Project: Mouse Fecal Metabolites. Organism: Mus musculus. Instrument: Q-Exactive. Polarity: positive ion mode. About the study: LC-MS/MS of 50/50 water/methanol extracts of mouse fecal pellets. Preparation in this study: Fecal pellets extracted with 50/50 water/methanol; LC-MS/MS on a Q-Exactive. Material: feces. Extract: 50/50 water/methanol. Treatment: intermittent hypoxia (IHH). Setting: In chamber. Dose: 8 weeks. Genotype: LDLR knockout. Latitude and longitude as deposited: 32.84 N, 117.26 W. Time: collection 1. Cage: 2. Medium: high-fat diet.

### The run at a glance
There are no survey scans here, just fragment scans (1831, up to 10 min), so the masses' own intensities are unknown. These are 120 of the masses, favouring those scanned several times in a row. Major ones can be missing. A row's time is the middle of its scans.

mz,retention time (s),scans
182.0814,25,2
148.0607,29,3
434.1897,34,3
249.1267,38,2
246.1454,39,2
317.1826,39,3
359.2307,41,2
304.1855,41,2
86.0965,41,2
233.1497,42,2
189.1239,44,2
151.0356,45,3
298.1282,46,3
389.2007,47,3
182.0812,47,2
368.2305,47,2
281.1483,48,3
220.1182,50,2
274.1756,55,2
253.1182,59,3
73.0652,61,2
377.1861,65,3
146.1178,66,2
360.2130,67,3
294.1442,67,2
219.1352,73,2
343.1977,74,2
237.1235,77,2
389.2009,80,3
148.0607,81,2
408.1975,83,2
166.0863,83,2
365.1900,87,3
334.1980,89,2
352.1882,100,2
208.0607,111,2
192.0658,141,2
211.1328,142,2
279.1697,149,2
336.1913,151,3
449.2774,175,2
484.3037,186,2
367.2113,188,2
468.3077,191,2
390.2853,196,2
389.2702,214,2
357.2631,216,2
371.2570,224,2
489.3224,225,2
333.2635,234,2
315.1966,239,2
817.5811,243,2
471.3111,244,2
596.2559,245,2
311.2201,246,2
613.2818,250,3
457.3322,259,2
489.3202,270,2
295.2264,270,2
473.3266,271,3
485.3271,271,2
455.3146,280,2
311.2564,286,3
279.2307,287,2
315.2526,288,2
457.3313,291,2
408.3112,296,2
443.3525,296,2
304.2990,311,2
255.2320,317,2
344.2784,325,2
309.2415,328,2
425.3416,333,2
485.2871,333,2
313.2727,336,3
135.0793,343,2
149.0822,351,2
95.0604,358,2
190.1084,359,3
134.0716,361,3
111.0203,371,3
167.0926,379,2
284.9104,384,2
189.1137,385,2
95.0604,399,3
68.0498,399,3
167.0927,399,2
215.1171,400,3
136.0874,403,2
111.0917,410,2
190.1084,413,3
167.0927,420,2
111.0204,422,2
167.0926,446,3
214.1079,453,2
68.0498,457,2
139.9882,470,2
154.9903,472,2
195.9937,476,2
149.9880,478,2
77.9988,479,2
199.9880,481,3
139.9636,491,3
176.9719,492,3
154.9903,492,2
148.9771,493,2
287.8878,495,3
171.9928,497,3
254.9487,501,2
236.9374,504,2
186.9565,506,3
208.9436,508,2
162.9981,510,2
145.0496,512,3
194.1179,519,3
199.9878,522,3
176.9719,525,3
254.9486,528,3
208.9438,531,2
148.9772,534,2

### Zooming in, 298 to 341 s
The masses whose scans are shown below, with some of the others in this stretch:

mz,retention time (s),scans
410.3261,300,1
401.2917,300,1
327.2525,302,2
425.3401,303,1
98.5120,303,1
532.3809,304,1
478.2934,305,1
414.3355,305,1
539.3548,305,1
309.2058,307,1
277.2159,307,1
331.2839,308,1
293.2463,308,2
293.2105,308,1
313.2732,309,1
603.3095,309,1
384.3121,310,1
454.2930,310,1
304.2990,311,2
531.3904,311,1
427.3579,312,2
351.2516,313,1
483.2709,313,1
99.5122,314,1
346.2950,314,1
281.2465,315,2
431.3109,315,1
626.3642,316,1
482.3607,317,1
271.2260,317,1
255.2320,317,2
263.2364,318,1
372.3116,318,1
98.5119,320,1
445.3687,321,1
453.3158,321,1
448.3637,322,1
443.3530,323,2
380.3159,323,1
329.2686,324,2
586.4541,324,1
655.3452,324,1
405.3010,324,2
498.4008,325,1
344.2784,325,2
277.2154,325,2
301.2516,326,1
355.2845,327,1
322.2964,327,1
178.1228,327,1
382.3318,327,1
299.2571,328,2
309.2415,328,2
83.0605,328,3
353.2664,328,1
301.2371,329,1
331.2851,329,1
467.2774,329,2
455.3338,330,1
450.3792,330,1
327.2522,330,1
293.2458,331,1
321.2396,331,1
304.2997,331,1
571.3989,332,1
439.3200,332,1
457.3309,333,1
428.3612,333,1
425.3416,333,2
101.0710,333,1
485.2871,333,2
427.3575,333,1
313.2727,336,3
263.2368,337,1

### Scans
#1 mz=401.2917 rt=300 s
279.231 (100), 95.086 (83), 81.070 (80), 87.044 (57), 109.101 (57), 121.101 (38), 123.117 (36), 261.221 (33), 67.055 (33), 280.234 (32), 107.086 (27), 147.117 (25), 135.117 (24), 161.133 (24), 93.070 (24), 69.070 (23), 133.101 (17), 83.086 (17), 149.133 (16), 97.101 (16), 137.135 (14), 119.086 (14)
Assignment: Ion formula probably C22H41O6+. Confidence 0.69.
Fragment ions: 67.055 C5H7+; 69.070 C5H9+; 81.070 C6H9+; 83.086 C6H11+; 87.044 C4H7O2+; 93.070 C7H9+; 95.086 C7H11+; 97.101 C7H13+; 107.086 C8H11+; 109.101 C8H13+; 119.086 C9H11+; 123.117 C9H15+; 133.101 C10H13+; 135.117 C10H15+; 147.117 C11H15+; 149.133 C11H17+; 161.133 C12H17+; 279.231 C18H31O2+

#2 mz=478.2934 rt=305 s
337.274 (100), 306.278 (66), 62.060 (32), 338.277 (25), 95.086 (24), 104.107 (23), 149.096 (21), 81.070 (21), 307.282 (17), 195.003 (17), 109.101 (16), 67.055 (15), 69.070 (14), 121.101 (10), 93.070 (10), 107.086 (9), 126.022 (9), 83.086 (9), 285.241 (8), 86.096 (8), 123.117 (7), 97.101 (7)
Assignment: [M+H]+ of LPE 18:2, C23H44NO7P (rule-based lipid annotation).
Fragment ions: 62.060 C2H8NO+; 67.055 C5H7+; 69.070 C5H9+; 81.070 C6H9+; 83.086 C6H11+; 93.070 C7H9+; 95.086 C7H11+; 97.101 C7H13+; 107.086 C8H11+; 109.101 C8H13+; 123.117 C9H15+; 149.096 C10H13O+; 285.241 C17H33O3+; 306.278 C20H36NO+; 337.274 C21H37O3+

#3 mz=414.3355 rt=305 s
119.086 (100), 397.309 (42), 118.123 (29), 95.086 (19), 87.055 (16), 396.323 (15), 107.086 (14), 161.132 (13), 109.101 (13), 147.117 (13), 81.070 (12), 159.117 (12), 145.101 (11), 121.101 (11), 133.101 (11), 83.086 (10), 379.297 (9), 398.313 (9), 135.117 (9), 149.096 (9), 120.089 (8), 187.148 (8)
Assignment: Ion C27H44NO2+, likely [M+H]+ of C27H43NO2; structure open. Confidence 0.76.
Fragment ions: 81.070 C6H9+; 83.086 C6H11+; 95.086 C7H11+; 107.086 C8H11+; 109.101 C8H13+; 118.123 C6H16NO+; 119.086 C9H11+; 133.101 C10H13+; 135.117 C10H15+; 145.101 C11H13+; 147.117 C11H15+; 149.096 C10H13O+; 159.117 C12H15+; 161.132 C12H17+; 187.148 C14H19+; 397.309 C27H41O2+ loss of NH3

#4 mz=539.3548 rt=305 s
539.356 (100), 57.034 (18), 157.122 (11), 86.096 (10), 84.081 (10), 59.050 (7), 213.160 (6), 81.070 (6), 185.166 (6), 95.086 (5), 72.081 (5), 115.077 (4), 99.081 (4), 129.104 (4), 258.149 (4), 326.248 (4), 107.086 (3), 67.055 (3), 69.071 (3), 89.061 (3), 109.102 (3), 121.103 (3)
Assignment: By mass alone: 115.077 C6H11O2+, 109.102 C8H13+, 107.086 C8H11+, 99.081 C6H11O+, 95.086 C7H11+, 89.061 C4H9O2+, 86.096 C5H12N+, 84.081 C5H10N+, 81.070 C6H9+, 72.081 C4H10N+, 69.071 C5H9+, 67.055 C5H7+, 59.050 C3H7O+, 57.034 C3H5O+. Possible markers: 89.061 (polyethylene glycol unit), 86.096 (leucine or isoleucine immonium), 84.081 (lysine or pipecolate immonium).

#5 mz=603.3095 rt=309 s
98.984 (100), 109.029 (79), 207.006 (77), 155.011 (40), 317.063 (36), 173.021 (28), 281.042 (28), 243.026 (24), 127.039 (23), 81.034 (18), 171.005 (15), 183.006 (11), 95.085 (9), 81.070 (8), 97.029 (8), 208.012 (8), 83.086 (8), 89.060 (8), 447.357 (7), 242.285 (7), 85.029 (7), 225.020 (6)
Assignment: Ion formula probably C26H52O13P+. Confidence 0.54.
Fragment ions: 81.034 C5H5O+; 81.070 C6H9+; 83.086 C6H11+; 85.029 C4H5O2+; 89.060 C4H9O2+; 95.085 C7H11+; 97.029 C5H5O2+; 98.984 H4O4P+; 109.029 C6H5O2+; 127.039 C6H7O3+; 155.011 C3H8O5P+; 171.005 C3H8O6P+; 173.021 C3H10O6P+; 183.006 C4H8O6P+; 207.006 C6H8O6P+; 243.026 C6H12O8P+; 281.042 C9H14O8P+; 317.063 C9H18O10P+

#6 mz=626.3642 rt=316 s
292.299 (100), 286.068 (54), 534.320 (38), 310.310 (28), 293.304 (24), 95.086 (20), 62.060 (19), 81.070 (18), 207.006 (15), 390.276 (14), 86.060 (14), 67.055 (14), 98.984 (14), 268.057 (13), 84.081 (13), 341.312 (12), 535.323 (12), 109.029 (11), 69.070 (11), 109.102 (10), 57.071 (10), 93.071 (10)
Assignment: Ion formula probably C29H57NO11P+. Confidence 0.57.
Fragment ions: 57.071 C4H9+; 62.060 C2H8NO+; 67.055 C5H7+; 69.070 C5H9+; 81.070 C6H9+; 84.081 C5H10N+; 86.060 C4H8NO+; 93.071 C7H9+; 95.086 C7H11+; 98.984 H4O4P+; 109.029 C6H5O2+; 109.102 C8H13+; 268.057 C8H15NO7P+; 286.068 C8H17NO8P+; 292.299 C20H38N+; 310.310 C20H40NO+; 390.276 C20H41NO4P+; 534.320 C26H49NO8P+ loss of C3H8O3

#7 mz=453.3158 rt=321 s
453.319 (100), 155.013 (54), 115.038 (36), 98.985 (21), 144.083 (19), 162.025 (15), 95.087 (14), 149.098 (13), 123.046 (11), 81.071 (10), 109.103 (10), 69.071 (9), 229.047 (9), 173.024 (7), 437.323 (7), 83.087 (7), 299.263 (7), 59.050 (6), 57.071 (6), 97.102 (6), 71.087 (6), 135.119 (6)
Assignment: Ion formula probably C24H46NaO6+. This scan alone may not settle the call.

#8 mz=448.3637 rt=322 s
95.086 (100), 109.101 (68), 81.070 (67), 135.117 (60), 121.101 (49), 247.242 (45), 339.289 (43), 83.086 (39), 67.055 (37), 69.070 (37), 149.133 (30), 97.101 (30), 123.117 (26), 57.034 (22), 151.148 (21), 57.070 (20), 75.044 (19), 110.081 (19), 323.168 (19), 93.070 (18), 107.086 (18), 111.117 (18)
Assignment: Tentatively Diglyceryl monooleate, CCCCCCCCC=CCCCCCCCC(=O)OCC(O)COCC(O)CO or a related isomer (C24H46O6, [M+NH4]+). Confidence 0.51.
Fragment ions: 57.034 C3H5O+; 57.070 C4H9+; 67.055 C5H7+; 69.070 C5H9+; 75.044 C3H7O2+; 81.070 C6H9+; 83.086 C6H11+; 93.070 C7H9+; 95.086 C7H11+; 97.101 C7H13+; 107.086 C8H11+; 109.101 C8H13+; 111.117 C8H15+; 123.117 C9H15+; 135.117 C10H15+; 149.133 C11H17+; 151.148 C11H19+; 339.289 C21H39O3+
Structure candidates for C24H46O6 [M+NH4]+, most likely first: Diglyceryl monooleate, CCCCCCCCC=CCCCCCCCC(=O)OCC(O)COCC(O)CO 28%; [2-(2,3-dihydroxypropoxy)-3-hydroxypropyl] octadec-9-enoate, CCCCCCCCC=CCCCCCCCC(=O)OCC(CO)OCC(O)CO 9%; CCCCCCCCC=CCCCCCCCC(=O)OC(CO)COCC(O)CO 6%; not listed 57%

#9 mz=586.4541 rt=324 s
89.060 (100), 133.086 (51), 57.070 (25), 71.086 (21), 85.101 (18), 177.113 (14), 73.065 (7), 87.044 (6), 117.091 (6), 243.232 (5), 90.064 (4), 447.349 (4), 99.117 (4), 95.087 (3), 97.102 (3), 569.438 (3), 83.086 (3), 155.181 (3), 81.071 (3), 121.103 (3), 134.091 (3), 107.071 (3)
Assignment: Tentatively CCCCCCCCCCCOCCOCCOCCOCCOCCOCCOCCOCCOCCO or a related isomer (C29H60O10, [M+NH4]+). Confidence 0.61.
Fragment ions: 57.070 C4H9+; 71.086 C5H11+; 73.065 C4H9O+; 85.101 C6H13+; 87.044 C4H7O2+; 89.060 C4H9O2+; 117.091 C6H13O2+; 133.086 C6H13O3+; 177.113 C8H17O4+; 243.232 C15H31O2+

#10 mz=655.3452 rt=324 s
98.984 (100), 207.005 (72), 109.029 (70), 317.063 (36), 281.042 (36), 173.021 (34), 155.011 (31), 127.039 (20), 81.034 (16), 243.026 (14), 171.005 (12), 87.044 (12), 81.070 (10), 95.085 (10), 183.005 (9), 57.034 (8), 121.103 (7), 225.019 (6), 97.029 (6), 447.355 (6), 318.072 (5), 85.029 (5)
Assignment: Tentatively the lipid PI 21:1 (C30H55O13P, [M+H]+). Confidence 0.56.
Fragment ions: 57.034 C3H5O+; 81.034 C5H5O+; 81.070 C6H9+; 85.029 C4H5O2+; 87.044 C4H7O2+; 95.085 C7H11+; 97.029 C5H5O2+; 98.984 H4O4P+; 109.029 C6H5O2+; 127.039 C6H7O3+; 155.011 C3H8O5P+; 171.005 C3H8O6P+; 173.021 C3H10O6P+; 183.005 C4H8O6P+; 207.005 C6H8O6P+; 243.026 C6H12O8P+; 281.042 C9H14O8P+

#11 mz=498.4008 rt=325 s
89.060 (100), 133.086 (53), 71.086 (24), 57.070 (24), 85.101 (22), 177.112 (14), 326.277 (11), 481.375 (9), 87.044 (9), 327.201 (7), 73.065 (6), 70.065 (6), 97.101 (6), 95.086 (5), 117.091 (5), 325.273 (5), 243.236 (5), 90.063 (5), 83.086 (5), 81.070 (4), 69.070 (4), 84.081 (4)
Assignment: Tentatively CCCCCCCCCCCOCCOCCOCCOCCOCCOCCOCCO or a related isomer (C25H52O8, [M+NH4]+). Confidence 0.52.
Fragment ions: 57.070 C4H9+; 71.086 C5H11+; 73.065 C4H9O+; 81.070 C6H9+; 83.086 C6H11+; 85.101 C6H13+; 87.044 C4H7O2+; 89.060 C4H9O2+; 95.086 C7H11+; 97.101 C7H13+; 117.091 C6H13O2+; 133.086 C6H13O3+; 177.112 C8H17O4+; 327.201 C14H31O8+; 481.375 C25H53O8+ loss of NH3

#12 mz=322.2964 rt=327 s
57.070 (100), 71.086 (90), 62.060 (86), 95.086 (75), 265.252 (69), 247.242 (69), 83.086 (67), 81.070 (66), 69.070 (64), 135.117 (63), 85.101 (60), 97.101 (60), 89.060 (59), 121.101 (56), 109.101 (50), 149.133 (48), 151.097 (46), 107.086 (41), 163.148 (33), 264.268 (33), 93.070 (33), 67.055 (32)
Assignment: By mass alone: 109.101 C8H13+, 107.086 C8H11+, 97.101 C7H13+, 95.086 C7H11+, 93.070 C7H9+, 89.060 C4H9O2+, 85.101 C6H13+, 83.086 C6H11+, 81.070 C6H9+, 71.086 C5H11+, 69.070 C5H9+, 67.055 C5H7+, 62.060 C2H8NO+, 57.070 C4H9+. Possible markers: 89.060 (polyethylene glycol unit).

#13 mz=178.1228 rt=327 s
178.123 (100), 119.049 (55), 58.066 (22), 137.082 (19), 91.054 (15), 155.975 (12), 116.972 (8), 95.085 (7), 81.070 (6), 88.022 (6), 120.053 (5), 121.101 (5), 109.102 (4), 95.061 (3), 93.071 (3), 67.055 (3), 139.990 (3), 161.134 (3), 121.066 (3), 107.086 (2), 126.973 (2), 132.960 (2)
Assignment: Ion C11H16NO+, likely [M]+ of C11H16NO; structure open. Confidence 0.72.
Fragment ions: 58.066 C3H8N+; 67.055 C5H7+; 81.070 C6H9+ loss of C5H7NO; 91.054 C7H7+ loss of C4H9NO; 93.071 C7H9+ loss of C4H7NO; 95.085 C7H11+ loss of C4H5NO; 107.086 C8H11+ loss of C3H5NO; 109.102 C8H13+ loss of C3H3NO; 119.049 C8H7O+ loss of C3H9N; 121.066 C8H9O+ loss of C3H7N; 178.123 precursor
Structure candidates for C11H16NO [M]+, most likely first: (2-formylphenyl)methyl-trimethylazanium, C[N+](C)(C)Cc1ccccc1C=O 34%; trimethyl(phenacyl)azanium, C[N+](C)(C)CC(=O)c1ccccc1 18%; (3-formylphenyl)methyl-trimethylazanium, C[N+](C)(C)Cc1cccc(C=O)c1 16%; (4-formylphenyl)methyl-trimethylazanium, C[N+](C)(C)Cc1ccc(C=O)cc1 5%; not listed 27%

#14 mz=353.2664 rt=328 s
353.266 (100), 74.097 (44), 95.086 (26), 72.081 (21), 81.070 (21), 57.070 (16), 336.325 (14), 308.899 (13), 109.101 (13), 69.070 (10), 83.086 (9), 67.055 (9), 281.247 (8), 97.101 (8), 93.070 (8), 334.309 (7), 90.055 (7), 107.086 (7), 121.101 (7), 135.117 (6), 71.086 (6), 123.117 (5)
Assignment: Ion C19H38NaO4+, likely [M+Na]+ of C19H38O4; structure open. This ion alone may not settle the call. Confidence 0.90.
Fragment ions: 57.070 C4H9+; 67.055 C5H7+; 69.070 C5H9+; 71.086 C5H11+; 81.070 C6H9+; 83.086 C6H11+; 93.070 C7H9+; 95.086 C7H11+; 97.101 C7H13+; 107.086 C8H11+; 109.101 C8H13+; 123.117 C9H15+; 135.117 C10H15+; 353.266 precursor

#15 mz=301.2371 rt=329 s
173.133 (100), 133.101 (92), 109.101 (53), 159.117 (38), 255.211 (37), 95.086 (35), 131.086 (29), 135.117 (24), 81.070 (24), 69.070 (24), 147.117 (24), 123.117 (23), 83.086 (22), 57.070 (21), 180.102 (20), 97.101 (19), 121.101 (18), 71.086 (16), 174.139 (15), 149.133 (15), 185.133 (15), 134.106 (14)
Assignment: Ion C17H33O4+, likely [M+H]+ of C17H32O4; structure open. Confidence 0.75.
Fragment ions: 57.070 C4H9+; 69.070 C5H9+; 71.086 C5H11+; 81.070 C6H9+; 83.086 C6H11+; 95.086 C7H11+; 97.101 C7H13+; 109.101 C8H13+; 123.117 C9H15+; 131.086 C10H11+; 133.101 C10H13+; 135.117 C10H15+; 147.117 C11H15+; 149.133 C11H17+; 159.117 C12H15+; 185.133 C14H17+

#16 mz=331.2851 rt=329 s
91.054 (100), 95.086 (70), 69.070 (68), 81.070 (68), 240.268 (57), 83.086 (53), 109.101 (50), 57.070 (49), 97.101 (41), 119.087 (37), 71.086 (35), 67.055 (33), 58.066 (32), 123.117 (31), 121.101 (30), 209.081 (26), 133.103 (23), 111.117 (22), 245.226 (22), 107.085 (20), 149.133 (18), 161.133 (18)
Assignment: Appears at about the same time as scan 14, and together they fit one molecule, C19H38O4, as [M+Na]+ there and [M+H]+ here. Tentatively methyl 8,9-dihydroxyoctadecanoate, CCCCCCCCCC(O)C(O)CCCCCCC(=O)OC or a related isomer (C19H38O4, [M+H]+). Confidence 0.50.
Fragment ions: 57.070 C4H9+; 67.055 C5H7+; 69.070 C5H9+; 71.086 C5H11+; 81.070 C6H9+; 83.086 C6H11+; 91.054 C7H7+; 95.086 C7H11+; 97.101 C7H13+; 107.085 C8H11+; 109.101 C8H13+; 111.117 C8H15+; 123.117 C9H15+; 149.133 C11H17+; 161.133 C12H17+; 245.226 C18H29+

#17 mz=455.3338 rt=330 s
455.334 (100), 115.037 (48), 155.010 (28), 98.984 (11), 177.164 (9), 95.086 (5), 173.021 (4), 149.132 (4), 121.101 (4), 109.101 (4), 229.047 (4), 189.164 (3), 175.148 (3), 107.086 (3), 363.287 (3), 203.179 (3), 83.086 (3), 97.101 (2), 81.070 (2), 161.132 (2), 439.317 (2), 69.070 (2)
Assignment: Ion formula probably C24H48NaO6+. Confidence 0.70.
Fragment ions: 69.070 C5H9+; 81.070 C6H9+; 83.086 C6H11+; 95.086 C7H11+; 97.101 C7H13+; 107.086 C8H11+; 109.101 C8H13+; 115.037 C3H8NaO3+; 149.132 C11H17+; 161.132 C12H17+; 175.148 C13H19+; 177.164 C13H21+; 189.164 C14H21+; 203.179 C15H23+; 363.287 C21H40NaO3+ loss of C3H8O3; 455.334 precursor

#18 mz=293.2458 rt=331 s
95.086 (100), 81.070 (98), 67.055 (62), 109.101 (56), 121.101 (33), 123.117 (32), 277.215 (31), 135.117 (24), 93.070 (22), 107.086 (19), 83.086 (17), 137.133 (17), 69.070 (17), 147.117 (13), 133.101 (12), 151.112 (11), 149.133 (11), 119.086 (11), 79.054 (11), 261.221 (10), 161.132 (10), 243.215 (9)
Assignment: Tentatively the lipid FA 18:3 methyl ester (C19H32O2, [M+H]+). This scan alone may not settle the call. Confidence 0.68.
Fragment ions: 67.055 C5H7+; 69.070 C5H9+; 79.054 C6H7+; 81.070 C6H9+; 83.086 C6H11+; 93.070 C7H9+; 95.086 C7H11+; 107.086 C8H11+; 109.101 C8H13+; 119.086 C9H11+; 123.117 C9H15+; 133.101 C10H13+; 135.117 C10H15+; 137.133 C10H17+; 147.117 C11H15+; 149.133 C11H17+; 151.112 C10H15O+; 161.132 C12H17+; 261.221 C18H29O+ loss of CH4O; 277.215 C18H29O2+ loss of CH4

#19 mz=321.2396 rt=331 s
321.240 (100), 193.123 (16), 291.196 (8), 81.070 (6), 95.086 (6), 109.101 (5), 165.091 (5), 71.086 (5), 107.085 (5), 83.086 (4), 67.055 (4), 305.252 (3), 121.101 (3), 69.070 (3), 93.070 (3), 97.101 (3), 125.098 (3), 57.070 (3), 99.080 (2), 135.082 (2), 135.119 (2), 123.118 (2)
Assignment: Ion formula probably C18H34NaO3+. Confidence 0.89.
Fragment ions: 57.070 C4H9+; 67.055 C5H7+; 69.070 C5H9+; 71.086 C5H11+; 81.070 C6H9+; 83.086 C6H11+; 93.070 C7H9+; 95.086 C7H11+; 97.101 C7H13+; 99.080 C6H11O+; 107.085 C8H11+; 109.101 C8H13+; 123.118 C9H15+; 291.196 C16H28NaO3+ loss of C2H6; 321.240 precursor
Structure candidates for C18H34O3 [M+Na]+, most likely first: 12-Oxooctadecanoic acid, CCCCCCC(=O)CCCCCCCCCCC(=O)O 6%; 9-Oxooctadecanoic acid, CCCCCCCCCC(=O)CCCCCCCC(=O)O 4%; 13-oxo-octadecanoic acid, CCCCCC(=O)CCCCCCCCCCCC(=O)O 3%; 10-Oxooctadecanoic acid, CCCCCCCCC(=O)CCCCCCCCC(=O)O 3%; 8-oxo-octadecanoic acid, CCCCCCCCCCC(=O)CCCCCCC(=O)O 3%; not listed 81%

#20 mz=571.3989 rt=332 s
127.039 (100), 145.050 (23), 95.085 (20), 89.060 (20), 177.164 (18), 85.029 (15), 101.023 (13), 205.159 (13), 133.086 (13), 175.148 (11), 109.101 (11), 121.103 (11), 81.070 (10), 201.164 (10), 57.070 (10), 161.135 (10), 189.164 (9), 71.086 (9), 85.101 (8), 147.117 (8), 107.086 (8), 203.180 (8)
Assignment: By mass alone: 147.117 C11H15+, 109.101 C8H13+, 107.086 C8H11+, 101.023 C4H5O3+, 95.085 C7H11+, 89.060 C4H9O2+, 85.101 C6H13+, 85.029 C4H5O2+, 81.070 C6H9+, 71.086 C5H11+, 57.070 C4H9+. Possible markers: 89.060 (polyethylene glycol unit).

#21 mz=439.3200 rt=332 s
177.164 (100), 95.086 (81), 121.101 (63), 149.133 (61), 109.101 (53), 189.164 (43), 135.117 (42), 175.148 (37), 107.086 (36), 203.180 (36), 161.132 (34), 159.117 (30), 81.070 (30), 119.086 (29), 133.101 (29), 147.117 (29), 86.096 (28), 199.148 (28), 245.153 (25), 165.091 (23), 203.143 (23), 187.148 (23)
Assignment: By mass alone: 161.132 C12H17+, 159.117 C12H15+, 149.133 C11H17+, 147.117 C11H15+, 135.117 C10H15+, 133.101 C10H13+, 119.086 C9H11+, 109.101 C8H13+, 107.086 C8H11+, 95.086 C7H11+, 86.096 C5H12N+, 81.070 C6H9+. Possible markers: 86.096 (leucine or isoleucine immonium).

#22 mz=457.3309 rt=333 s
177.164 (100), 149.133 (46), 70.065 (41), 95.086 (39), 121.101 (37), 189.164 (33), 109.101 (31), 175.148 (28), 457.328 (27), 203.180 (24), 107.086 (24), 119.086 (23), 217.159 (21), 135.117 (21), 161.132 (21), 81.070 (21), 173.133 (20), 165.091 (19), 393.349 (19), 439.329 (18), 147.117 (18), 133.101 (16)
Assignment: By mass alone: 173.133 C13H17+, 161.132 C12H17+, 149.133 C11H17+, 147.117 C11H15+, 135.117 C10H15+, 133.101 C10H13+, 119.086 C9H11+, 109.101 C8H13+, 107.086 C8H11+, 95.086 C7H11+, 81.070 C6H9+, 70.065 C4H8N+. Possible markers: 70.065 (proline immonium).

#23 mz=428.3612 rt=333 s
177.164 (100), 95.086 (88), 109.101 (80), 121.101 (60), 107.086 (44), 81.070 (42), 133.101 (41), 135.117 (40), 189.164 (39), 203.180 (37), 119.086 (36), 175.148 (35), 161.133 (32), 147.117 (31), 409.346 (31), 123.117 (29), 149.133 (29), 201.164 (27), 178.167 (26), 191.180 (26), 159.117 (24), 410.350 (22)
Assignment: Composition C29H47O2+; not identified further. What was isolated is the M+1 isotope of that ion. Confidence 0.97.

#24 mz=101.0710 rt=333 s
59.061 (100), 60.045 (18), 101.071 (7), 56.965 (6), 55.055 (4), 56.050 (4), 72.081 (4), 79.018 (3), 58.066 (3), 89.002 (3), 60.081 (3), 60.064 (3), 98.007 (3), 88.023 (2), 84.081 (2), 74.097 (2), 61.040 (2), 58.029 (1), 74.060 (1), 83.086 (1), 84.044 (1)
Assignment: Ion C4H9N2O+, likely [M+H]+ of C4H8N2O; structure open. Confidence 0.79.
Fragment ions: 56.050 C3H6N+ loss of CH3NO; 59.061 C2H7N2+ loss of C2H2O; 60.045 C2H6NO+ loss of C2H3N; 101.071 precursor
Structure candidates for C4H8N2O [M+H]+, most likely first: N-(1-aminoethenyl)acetamide, C=C(N)NC(C)=O 19%; N-(methyliminomethyl)acetamide, CN=CNC(C)=O 7%; not listed 74%

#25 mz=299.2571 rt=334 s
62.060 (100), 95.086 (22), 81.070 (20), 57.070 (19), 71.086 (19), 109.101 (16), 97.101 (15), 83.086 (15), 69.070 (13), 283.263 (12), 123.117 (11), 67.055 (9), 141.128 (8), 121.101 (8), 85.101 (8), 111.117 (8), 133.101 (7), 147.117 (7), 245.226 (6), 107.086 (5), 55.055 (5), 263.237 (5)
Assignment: Composition C18H35O3+; not identified further. Confidence 1.00. Class: Fatty Acyls.
Fragment ions: 55.055 C4H7+; 57.070 C4H9+; 67.055 C5H7+; 69.070 C5H9+; 71.086 C5H11+; 81.070 C6H9+; 83.086 C6H11+; 85.101 C6H13+; 95.086 C7H11+; 97.101 C7H13+; 107.086 C8H11+; 109.101 C8H13+; 111.117 C8H15+; 123.117 C9H15+; 133.101 C10H13+; 141.128 C9H17O+; 147.117 C11H15+; 245.226 C18H29+ loss of 3 H2O; 263.237 C18H31O+ loss of 2 H2O
Structure candidates for C18H34O3 [M+H]+, most likely first: 10-Oxooctadecanoic acid, CCCCCCCCC(=O)CCCCCCCCC(=O)O 12%; FA 18:1+1O, CCCCCCCCC1OC1CCCCCCCC(=O)O 7%; not listed 81%

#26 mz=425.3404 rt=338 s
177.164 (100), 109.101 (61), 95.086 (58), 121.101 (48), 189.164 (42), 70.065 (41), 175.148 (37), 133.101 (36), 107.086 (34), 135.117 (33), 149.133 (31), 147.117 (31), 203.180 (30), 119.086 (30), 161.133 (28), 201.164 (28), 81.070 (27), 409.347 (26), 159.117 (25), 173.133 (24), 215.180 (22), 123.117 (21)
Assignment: By mass alone: 173.133 C13H17+, 161.133 C12H17+, 159.117 C12H15+, 149.133 C11H17+, 147.117 C11H15+, 135.117 C10H15+, 133.101 C10H13+, 123.117 C9H15+, 119.086 C9H11+, 109.101 C8H13+, 107.086 C8H11+, 95.086 C7H11+, 81.070 C6H9+, 70.065 C4H8N+. Possible markers: 70.065 (proline immonium).

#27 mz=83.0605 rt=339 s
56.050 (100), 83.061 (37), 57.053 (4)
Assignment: Ion C4H7N2+, likely [M+H]+ of C4H6N2; structure open. Confidence 0.95.
Fragment ions: 56.050 C3H6N+ loss of HCN; 83.061 precursor
Structure candidates for C4H6N2 [M+H]+, most likely first: Fomepizole, Cc1cn[nH]c1 39%; 4-methylimidazole, Cc1cnc[nH]1 9%; not listed 52%

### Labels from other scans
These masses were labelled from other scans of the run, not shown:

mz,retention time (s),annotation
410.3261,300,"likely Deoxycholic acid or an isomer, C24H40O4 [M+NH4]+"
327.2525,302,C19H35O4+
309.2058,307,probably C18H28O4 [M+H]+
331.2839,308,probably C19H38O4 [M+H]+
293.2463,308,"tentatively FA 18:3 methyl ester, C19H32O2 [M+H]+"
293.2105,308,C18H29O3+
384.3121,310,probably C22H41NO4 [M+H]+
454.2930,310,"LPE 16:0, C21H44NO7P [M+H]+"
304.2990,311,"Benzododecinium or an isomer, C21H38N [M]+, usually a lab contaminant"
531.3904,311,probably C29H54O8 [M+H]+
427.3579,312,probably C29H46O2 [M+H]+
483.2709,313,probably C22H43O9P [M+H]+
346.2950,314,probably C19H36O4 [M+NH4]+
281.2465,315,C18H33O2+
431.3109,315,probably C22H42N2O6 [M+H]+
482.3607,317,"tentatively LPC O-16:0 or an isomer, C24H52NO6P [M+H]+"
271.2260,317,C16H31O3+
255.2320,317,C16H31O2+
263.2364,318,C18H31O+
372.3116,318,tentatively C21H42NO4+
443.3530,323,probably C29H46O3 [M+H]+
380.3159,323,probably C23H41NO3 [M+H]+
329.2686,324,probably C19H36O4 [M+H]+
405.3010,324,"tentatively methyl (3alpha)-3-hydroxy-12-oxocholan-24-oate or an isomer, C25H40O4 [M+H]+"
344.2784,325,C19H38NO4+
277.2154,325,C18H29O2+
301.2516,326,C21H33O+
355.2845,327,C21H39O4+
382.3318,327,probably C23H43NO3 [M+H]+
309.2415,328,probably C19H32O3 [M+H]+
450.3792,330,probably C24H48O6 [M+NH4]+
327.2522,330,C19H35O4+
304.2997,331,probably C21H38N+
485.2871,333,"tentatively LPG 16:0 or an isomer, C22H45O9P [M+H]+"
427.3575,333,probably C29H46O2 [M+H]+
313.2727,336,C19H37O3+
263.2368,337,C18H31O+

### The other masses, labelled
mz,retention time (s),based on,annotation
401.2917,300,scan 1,tentatively C22H41O6+
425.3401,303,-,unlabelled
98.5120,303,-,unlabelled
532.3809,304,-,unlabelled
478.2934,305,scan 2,"LPE 18:2, C23H44NO7P [M+H]+"
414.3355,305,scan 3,probably C27H43NO2 [M+H]+
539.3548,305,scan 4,unlabelled
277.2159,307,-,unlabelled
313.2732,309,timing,probably [M+H-H2O]+ of the molecule that gives 331.2839 (C19H38O4)
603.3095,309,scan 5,tentatively C26H52O13P+
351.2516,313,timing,probably [M+Na]+ of the molecule that gives 346.2950 (C19H36O4)
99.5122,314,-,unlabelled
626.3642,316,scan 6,tentatively C29H57NO11P+
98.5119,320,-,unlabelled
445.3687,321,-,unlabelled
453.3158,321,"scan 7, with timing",probably [M+Na]+ of the molecule that gives 448.3637 (tentatively Diglyceryl monooleate or an isomer)
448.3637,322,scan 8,"tentatively Diglyceryl monooleate or an isomer, C24H46O6 [M+NH4]+"
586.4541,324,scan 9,"tentatively CCCCCCCCCCCOCCOCCOCCOCCOCCOCCOCCOCCOCCO or an isomer, C29H60O10 [M+NH4]+, usually a lab contaminant"
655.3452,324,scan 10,"tentatively PI 21:1, C30H55O13P [M+H]+"
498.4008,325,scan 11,"tentatively CCCCCCCCCCCOCCOCCOCCOCCOCCOCCOCCO or an isomer, C25H52O8 [M+NH4]+, usually a lab contaminant"
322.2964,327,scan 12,unlabelled
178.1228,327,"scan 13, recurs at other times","probably C11H16NO [M]+ (perhaps background, or a peak's tail)"
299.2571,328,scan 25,C18H35O3+
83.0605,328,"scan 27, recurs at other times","probably C4H6N2 [M+H]+ (perhaps background, or a peak's tail)"
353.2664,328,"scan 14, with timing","probably [M+Na]+ of the molecule that gives 331.2851 (tentatively methyl 8,9-dihydroxyoctadecanoate or an isomer)"
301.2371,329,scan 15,probably C17H32O4 [M+H]+
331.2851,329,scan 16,"tentatively methyl 8,9-dihydroxyoctadecanoate or an isomer, C19H38O4 [M+H]+"
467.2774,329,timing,probably [M+H-H2O]+ of the molecule that gives 485.2871 (tentatively LPG 16:0 or an isomer)
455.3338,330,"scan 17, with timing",probably [M+Na]+ of the molecule that gives 450.3792 (C24H48O6)
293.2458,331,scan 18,"tentatively FA 18:3 methyl ester, C19H32O2 [M+H]+"
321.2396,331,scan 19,tentatively C18H34NaO3+
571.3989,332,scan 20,unlabelled
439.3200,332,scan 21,unlabelled
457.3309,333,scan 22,unlabelled
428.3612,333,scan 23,perhaps an isotope peak of C29H47O2+
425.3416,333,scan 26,unlabelled
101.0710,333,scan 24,probably C4H8N2O [M+H]+

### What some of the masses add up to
- At 308 s, 2 masses probably come from one molecule, C19H38O4: 331.2839 [M+H]+ and 313.2732 [M+H-H2O]+.
- At 314 s, 2 masses probably come from one molecule, C19H36O4: 346.2950 [M+NH4]+ and 351.2516 [M+Na]+.
- At 322 s, 2 masses probably come from one molecule, tentatively Diglyceryl monooleate or an isomer (C24H46O6): 448.3637 [M+NH4]+ and 453.3158 [M+Na]+.
- At 329 s, 2 masses probably come from one molecule, tentatively methyl 8,9-dihydroxyoctadecanoate or an isomer (C19H38O4): 331.2851 [M+H]+ and 353.2664 [M+Na]+.
- At 330 s, 2 masses probably come from one molecule, C24H48O6: 450.3792 [M+NH4]+ and 455.3338 [M+Na]+.
- At 333 s, 2 masses probably come from one molecule, tentatively LPG 16:0 or an isomer (C22H45O9P): 485.2871 [M+H]+ and 467.2774 [M+H-H2O]+.